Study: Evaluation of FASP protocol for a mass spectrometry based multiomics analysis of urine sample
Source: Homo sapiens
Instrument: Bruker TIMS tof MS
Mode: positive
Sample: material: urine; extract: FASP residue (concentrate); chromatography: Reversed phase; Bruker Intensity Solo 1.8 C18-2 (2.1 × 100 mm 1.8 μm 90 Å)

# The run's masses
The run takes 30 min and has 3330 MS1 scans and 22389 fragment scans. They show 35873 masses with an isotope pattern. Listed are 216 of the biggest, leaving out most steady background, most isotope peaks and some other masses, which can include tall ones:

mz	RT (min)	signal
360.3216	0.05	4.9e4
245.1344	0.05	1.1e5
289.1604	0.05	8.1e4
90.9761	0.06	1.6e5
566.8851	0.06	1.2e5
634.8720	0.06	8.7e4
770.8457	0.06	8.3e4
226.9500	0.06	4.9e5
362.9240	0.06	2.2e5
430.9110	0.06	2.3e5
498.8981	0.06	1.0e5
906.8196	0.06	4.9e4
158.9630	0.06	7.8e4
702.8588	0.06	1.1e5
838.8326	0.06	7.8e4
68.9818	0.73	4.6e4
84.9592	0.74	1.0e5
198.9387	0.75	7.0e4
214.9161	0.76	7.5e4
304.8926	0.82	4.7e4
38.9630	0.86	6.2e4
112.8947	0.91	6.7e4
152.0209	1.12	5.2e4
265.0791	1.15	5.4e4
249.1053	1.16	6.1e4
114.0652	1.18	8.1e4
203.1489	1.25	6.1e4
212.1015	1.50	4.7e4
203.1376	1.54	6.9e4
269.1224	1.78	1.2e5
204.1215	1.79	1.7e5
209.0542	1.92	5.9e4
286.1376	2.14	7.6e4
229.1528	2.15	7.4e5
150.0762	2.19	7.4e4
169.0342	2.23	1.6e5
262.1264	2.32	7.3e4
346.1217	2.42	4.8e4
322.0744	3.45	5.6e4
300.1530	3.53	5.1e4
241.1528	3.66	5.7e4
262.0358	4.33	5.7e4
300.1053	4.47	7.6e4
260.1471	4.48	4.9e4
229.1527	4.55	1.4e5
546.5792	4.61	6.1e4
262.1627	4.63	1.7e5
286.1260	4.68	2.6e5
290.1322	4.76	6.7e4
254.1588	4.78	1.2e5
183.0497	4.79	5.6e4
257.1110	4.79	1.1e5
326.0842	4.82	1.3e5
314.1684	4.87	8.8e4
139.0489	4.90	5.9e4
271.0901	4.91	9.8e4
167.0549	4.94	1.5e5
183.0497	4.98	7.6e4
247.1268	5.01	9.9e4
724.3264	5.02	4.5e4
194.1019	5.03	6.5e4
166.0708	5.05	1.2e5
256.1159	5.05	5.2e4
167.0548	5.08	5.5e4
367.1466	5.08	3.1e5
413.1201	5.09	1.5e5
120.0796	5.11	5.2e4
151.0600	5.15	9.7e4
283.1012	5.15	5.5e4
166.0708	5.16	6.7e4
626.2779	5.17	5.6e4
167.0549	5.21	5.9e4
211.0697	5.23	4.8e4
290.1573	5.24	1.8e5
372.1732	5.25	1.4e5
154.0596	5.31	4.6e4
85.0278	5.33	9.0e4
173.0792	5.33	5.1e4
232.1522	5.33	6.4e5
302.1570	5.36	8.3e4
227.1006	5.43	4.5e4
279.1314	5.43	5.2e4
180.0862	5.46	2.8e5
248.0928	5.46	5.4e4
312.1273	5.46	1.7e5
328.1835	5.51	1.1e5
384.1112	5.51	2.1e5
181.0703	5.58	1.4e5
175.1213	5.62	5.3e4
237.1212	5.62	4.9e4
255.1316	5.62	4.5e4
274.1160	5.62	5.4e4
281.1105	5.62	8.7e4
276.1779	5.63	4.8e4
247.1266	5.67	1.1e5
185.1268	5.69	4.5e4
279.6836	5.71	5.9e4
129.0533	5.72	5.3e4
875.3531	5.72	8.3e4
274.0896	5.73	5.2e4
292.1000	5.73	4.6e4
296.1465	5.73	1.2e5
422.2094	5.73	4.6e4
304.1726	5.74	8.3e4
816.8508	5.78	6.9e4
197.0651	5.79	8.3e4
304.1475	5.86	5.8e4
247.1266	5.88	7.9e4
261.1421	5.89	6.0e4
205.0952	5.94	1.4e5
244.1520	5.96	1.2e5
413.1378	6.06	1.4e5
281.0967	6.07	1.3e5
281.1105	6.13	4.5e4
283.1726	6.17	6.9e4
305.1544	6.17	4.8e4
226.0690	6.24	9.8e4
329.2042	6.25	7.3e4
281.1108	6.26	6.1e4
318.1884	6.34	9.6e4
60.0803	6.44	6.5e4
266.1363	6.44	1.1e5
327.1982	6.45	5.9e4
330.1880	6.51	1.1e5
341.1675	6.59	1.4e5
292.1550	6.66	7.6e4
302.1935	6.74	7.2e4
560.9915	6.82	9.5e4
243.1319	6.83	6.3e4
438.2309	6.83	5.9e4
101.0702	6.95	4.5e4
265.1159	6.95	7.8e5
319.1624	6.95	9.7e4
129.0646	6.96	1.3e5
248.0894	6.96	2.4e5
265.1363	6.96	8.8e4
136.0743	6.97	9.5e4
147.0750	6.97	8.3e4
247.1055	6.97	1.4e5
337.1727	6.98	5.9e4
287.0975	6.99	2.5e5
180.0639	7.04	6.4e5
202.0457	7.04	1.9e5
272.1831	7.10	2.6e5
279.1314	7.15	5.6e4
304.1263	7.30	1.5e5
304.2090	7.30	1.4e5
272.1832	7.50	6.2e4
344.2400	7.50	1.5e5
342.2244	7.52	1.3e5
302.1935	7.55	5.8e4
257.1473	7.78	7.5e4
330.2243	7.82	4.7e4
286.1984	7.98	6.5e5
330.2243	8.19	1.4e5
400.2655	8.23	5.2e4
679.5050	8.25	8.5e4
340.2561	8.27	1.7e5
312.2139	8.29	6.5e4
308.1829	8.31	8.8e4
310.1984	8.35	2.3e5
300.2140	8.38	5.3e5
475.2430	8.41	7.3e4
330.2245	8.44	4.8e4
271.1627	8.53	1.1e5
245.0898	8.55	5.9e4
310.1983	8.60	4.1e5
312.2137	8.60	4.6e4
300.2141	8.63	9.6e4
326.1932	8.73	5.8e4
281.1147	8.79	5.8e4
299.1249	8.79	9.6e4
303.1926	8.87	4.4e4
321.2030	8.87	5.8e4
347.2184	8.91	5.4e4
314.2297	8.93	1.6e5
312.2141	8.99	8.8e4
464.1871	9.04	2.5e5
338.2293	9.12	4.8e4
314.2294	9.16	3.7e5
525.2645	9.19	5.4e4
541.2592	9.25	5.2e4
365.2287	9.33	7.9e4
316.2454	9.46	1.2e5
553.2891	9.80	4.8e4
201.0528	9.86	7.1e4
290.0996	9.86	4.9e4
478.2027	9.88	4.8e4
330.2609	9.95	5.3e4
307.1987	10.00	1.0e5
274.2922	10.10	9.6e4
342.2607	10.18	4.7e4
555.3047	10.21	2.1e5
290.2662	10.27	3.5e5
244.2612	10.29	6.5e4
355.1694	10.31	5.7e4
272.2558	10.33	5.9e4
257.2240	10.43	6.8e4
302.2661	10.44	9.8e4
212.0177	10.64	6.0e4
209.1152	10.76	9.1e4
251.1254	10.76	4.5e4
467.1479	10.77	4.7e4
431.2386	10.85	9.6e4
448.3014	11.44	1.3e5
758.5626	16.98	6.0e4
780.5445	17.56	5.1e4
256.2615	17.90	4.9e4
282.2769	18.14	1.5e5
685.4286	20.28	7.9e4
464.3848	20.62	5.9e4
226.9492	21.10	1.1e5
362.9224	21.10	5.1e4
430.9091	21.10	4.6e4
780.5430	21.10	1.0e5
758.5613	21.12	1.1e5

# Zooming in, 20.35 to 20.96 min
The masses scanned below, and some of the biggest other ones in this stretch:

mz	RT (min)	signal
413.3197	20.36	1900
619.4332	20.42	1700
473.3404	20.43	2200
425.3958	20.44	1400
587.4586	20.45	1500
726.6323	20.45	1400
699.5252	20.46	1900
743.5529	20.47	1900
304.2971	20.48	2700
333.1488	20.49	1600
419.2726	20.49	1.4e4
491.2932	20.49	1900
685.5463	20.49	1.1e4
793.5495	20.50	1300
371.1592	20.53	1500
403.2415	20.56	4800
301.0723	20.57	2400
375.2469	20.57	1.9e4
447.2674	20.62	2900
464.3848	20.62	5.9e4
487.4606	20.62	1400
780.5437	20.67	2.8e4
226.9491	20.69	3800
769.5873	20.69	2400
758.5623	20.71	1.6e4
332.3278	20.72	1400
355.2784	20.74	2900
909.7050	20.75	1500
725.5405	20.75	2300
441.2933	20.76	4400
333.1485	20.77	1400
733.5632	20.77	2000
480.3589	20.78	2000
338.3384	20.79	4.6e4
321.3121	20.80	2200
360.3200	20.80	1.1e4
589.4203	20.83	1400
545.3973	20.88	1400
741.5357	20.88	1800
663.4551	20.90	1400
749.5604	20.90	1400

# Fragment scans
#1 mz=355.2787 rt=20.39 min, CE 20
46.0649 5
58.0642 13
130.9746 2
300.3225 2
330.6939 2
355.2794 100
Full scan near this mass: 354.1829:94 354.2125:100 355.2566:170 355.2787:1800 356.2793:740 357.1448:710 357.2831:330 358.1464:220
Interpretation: By mass alone: 58.0642 C3H8N+, 46.0649 C2H8N+.

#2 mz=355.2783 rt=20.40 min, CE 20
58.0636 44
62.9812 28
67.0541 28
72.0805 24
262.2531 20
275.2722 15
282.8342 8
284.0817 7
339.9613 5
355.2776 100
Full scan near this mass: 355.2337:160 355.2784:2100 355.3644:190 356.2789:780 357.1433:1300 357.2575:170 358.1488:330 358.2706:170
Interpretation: By mass alone: 72.0805 C4H10N+, 67.0541 C5H7+.

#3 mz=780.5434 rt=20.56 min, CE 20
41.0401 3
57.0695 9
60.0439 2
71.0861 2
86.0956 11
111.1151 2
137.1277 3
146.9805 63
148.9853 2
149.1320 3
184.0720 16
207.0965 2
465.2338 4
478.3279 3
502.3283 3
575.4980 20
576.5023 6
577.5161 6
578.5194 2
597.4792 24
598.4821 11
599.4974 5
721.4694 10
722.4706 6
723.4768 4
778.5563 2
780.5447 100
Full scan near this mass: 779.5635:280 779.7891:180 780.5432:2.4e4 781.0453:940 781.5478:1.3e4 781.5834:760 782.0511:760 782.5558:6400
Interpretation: Ion formula C42H80NNaO8P+; adduct and structure open. Class: Glycerophospholipids.
Assigned peaks:
- 57.0695 = C4H9+
- 86.0956 = C5H12N+
- 146.9805 = C2H5NaO4P+
- 465.2338 = C23H39NaO6P+
- 577.5161 = C37H69O4+
- 780.5447 = precursor

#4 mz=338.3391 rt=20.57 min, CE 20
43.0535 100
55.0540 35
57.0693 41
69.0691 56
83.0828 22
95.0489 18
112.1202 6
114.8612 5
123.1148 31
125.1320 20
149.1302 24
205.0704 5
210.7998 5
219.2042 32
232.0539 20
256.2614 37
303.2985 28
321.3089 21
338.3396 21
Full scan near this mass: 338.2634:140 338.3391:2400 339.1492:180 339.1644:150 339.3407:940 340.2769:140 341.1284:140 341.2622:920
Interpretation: Ion formula C22H44NO+; adduct and structure open.
Assigned peaks:
- 43.0535 = C3H7+
- 55.0540 = C4H7+
- 57.0693 = C4H9+
- 69.0691 = C5H9+
- 95.0489 = C6H7O+
- 125.1320 = C9H17+
- 256.2614 = C16H34NO+ (C6H10 lost)
- 338.3396 = precursor

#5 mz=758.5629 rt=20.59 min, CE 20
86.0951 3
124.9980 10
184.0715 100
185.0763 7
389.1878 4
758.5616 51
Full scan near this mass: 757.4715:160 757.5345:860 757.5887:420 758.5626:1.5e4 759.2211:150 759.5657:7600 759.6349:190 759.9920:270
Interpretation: Level 3: PC 34:2 | C42H80NO8P | [M+H]+. Only the total of carbons and double bonds is known.
Assigned peaks:
- 124.9980 = C2H6O4P+
- 184.0715 = C5H15NO4P+
- 758.5616 = precursor

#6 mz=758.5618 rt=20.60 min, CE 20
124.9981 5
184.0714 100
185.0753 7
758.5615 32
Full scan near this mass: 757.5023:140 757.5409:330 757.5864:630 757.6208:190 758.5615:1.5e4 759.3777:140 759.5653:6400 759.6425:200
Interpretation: PC 34:2, C42H80NO8P, [M+H]+; phosphatidylcholine by its class-specific fragments.
Assigned peaks:
- 124.9981 = C2H6O4P+
- 184.0714 = C5H15NO4P+
- 758.5615 = precursor

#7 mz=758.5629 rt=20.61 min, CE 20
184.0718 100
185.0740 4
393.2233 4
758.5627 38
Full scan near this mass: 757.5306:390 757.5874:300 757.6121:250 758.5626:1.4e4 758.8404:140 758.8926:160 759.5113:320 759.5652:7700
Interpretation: Lipid: PC 34:2 (C42H80NO8P, [M+H]+).
Assigned peaks:
- 184.0718 = C5H15NO4P+
- 758.5627 = precursor

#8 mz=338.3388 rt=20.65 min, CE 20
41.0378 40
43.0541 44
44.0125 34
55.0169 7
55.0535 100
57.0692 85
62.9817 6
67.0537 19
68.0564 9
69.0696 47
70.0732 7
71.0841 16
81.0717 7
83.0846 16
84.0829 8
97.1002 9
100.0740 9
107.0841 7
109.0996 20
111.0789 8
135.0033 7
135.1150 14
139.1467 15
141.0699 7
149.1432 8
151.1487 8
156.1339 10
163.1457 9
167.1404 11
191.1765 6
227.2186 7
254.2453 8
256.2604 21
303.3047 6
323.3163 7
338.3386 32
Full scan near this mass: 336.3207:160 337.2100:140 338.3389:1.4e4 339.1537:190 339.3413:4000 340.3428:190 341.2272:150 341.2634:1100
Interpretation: Ion formula C22H44NO+; adduct and structure open. Class: Fatty Acyls.
Assigned peaks:
- 41.0378 = C3H5+
- 43.0541 = C3H7+
- 44.0125 = CH2NO+
- 55.0169 = C3H3O+
- 55.0535 = C4H7+
- 57.0692 = C4H9+
- 67.0537 = C5H7+
- 69.0696 = C5H9+
- 71.0841 = C5H11+
- 83.0846 = C6H11+
- 97.1002 = C7H13+
- 100.0740 = C5H10NO+
- 107.0841 = C8H11+
- 109.0996 = C8H13+
- 111.0789 = C7H11O+
- 135.1150 = C10H15+
- 139.1467 = C10H19+
- 254.2453 = C16H32NO+ (C6H12 lost)
- 338.3386 = precursor

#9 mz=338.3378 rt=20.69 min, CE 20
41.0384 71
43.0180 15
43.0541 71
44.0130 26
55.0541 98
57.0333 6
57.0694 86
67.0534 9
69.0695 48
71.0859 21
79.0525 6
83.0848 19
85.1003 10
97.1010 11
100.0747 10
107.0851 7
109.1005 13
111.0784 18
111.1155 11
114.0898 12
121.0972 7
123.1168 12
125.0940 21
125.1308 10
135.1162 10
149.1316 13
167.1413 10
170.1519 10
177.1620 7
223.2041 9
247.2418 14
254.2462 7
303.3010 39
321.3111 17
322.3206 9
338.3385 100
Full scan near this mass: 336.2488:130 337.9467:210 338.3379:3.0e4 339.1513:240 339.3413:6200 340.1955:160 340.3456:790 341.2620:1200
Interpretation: Likely formula C22H43NO ([M+H]+, ion C22H44NO+).
Assigned peaks:
- 41.0384 = C3H5+
- 43.0180 = C2H3O+
- 43.0541 = C3H7+
- 44.0130 = CH2NO+
- 55.0541 = C4H7+
- 57.0333 = C3H5O+
- 57.0694 = C4H9+
- 67.0534 = C5H7+
- 69.0695 = C5H9+
- 71.0859 = C5H11+
- 83.0848 = C6H11+
- 85.1003 = C6H13+
- 97.1010 = C7H13+
- 100.0747 = C5H10NO+
- 107.0851 = C8H11+
- 109.1005 = C8H13+
- 111.1155 = C8H15+
- 114.0898 = C6H12NO+
- 123.1168 = C9H15+
- 125.1308 = C9H17+
- 135.1162 = C10H15+
- 149.1316 = C11H17+
- 167.1413 = C11H19O+
- 170.1519 = C10H20NO+
- 177.1620 = C13H21+
- 223.2041 = C15H27O+
- 254.2462 = C16H32NO+ (C6H12 lost)
- 338.3385 = precursor

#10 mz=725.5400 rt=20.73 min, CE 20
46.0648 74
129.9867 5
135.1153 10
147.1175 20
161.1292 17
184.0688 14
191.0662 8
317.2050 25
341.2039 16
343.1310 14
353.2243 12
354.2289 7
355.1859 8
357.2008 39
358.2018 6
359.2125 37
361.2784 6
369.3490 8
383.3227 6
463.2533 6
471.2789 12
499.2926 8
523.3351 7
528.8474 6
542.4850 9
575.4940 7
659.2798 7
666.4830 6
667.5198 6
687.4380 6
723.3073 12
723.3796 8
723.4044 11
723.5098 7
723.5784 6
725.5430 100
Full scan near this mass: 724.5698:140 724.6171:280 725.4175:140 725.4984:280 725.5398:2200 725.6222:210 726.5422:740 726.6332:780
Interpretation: By mass alone: 135.1153 C10H15+, 46.0648 C2H8N+.

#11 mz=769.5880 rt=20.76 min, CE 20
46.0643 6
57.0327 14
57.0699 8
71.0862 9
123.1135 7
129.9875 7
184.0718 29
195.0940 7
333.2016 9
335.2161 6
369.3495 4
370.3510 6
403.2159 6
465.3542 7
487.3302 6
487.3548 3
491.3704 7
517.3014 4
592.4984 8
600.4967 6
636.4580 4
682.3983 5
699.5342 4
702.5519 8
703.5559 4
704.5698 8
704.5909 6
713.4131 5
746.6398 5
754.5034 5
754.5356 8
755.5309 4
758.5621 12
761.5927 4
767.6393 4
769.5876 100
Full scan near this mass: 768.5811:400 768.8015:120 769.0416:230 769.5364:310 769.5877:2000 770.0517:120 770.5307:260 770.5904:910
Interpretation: By mass alone: 57.0699 C4H9+, 57.0327 C3H5O+, 46.0643 C2H8N+.

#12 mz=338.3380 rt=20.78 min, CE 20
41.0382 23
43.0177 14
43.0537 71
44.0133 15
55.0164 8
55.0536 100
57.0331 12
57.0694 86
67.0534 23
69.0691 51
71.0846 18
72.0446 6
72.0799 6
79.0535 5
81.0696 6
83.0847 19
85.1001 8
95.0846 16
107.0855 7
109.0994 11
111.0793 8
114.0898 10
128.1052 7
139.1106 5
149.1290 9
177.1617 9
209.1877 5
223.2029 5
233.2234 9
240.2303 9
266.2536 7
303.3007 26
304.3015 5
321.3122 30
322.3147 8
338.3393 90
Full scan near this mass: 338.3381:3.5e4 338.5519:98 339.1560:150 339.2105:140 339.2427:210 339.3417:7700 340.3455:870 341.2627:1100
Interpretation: Ion formula C22H44NO+; adduct and structure open.
Assigned peaks:
- 41.0382 = C3H5+
- 43.0177 = C2H3O+
- 43.0537 = C3H7+
- 44.0133 = CH2NO+
- 55.0536 = C4H7+
- 57.0331 = C3H5O+
- 57.0694 = C4H9+
- 67.0534 = C5H7+
- 69.0691 = C5H9+
- 71.0846 = C5H11+
- 72.0446 = C3H6NO+
- 72.0799 = C4H10N+
- 79.0535 = C6H7+
- 81.0696 = C6H9+
- 83.0847 = C6H11+
- 85.1001 = C6H13+
- 95.0846 = C7H11+
- 107.0855 = C8H11+
- 109.0994 = C8H13+
- 111.0793 = C7H11O+
- 114.0898 = C6H12NO+
- 128.1052 = C7H14NO+
- 139.1106 = C9H15O+
- 177.1617 = C13H21+
- 209.1877 = C14H25O+
- 240.2303 = C15H30NO+ (C7H14 lost)
- 321.3122 = C22H41O+ (NH3 lost)
- 338.3393 = precursor

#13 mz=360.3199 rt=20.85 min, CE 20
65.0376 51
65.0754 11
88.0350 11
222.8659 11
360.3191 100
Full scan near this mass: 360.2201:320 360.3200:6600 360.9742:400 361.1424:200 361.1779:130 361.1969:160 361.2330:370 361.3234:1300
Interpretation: Elutes with scan 9, and together they fit one molecule, C22H43NO, as [M+H]+ there and [M+Na]+ here. The ion is then C22H43NNaO+.
Assigned peaks:
- 65.0376 = C5H5+
- 360.3191 = precursor

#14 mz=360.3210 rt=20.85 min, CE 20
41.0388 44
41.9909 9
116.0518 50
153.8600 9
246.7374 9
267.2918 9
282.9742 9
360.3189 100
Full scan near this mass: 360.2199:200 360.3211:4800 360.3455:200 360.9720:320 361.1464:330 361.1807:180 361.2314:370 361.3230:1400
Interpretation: Elutes with scan 9, and the two masses fit one molecule, C22H43NO, as [M+H]+ there and [M+Na]+ here. The ion is then C22H43NNaO+.

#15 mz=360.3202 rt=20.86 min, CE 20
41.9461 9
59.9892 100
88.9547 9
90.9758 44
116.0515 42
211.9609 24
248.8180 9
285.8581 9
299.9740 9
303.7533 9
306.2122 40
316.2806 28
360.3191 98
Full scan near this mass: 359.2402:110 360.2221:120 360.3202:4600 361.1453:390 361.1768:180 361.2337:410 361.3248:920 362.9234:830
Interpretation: Elutes with scan 9, and together they fit one molecule, C22H43NO, as [M+H]+ there and [M+Na]+ here. So this ion is probably C22H43NNaO+.

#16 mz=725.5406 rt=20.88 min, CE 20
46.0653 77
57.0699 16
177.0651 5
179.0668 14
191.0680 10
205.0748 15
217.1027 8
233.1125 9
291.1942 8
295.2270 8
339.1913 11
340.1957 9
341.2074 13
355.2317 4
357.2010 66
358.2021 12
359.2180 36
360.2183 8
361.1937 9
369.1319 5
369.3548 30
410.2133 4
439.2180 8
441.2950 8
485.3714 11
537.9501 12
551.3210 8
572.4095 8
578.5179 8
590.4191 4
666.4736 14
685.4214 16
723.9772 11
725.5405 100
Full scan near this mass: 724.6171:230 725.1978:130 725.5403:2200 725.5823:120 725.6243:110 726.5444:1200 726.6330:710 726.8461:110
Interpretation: By mass alone: 57.0699 C4H9+, 46.0653 C2H8N+.

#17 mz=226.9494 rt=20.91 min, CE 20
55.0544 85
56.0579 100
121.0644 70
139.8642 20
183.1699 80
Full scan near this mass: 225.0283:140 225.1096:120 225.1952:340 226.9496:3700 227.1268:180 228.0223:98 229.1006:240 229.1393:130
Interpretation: No annotation.

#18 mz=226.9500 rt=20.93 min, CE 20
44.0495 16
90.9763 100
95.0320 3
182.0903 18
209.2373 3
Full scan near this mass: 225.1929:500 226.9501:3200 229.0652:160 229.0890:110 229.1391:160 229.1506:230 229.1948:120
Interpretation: Candidate ion formulas, none certain: C3H4N2O6PS+, score 0.12.

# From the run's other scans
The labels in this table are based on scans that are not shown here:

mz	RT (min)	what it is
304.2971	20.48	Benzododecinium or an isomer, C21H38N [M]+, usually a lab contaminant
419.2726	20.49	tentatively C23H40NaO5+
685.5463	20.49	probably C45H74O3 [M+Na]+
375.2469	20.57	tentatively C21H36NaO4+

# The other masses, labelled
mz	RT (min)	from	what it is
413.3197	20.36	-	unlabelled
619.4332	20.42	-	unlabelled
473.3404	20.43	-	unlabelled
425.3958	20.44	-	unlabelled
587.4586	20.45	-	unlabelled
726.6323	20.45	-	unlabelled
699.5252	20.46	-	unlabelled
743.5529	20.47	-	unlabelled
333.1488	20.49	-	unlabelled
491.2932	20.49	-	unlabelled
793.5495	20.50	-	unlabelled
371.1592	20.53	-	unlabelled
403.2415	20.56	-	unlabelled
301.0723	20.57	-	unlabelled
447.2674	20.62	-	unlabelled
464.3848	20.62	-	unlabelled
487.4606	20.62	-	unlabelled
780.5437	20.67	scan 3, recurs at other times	C42H80NNaO8P+ (perhaps background, or a peak's tail)
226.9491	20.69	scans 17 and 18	unlabelled
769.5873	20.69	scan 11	unlabelled
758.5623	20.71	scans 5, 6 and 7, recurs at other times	PC 34:2, C42H80NO8P [M+H]+ (perhaps background, or a peak's tail)
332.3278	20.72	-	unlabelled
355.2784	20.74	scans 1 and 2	unlabelled
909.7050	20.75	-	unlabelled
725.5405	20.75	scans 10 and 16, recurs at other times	unlabelled (perhaps background, or a peak's tail)
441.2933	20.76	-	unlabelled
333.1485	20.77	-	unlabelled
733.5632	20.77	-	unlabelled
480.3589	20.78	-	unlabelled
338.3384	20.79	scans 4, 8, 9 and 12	probably C22H43NO [M+H]+
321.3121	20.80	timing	probably [M+H-NH3]+ of the molecule that gives 338.3384 (C22H43NO)
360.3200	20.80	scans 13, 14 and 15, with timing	probably [M+Na]+ of the molecule that gives 338.3384 (C22H43NO)
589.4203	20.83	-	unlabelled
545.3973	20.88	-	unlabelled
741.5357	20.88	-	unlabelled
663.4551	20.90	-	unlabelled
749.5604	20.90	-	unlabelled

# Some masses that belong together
- At 20.79 min, 3 masses probably come from one molecule, C22H43NO: 338.3384 [M+H]+, 360.3200 [M+Na]+ and 321.3121 [M+H-NH3]+.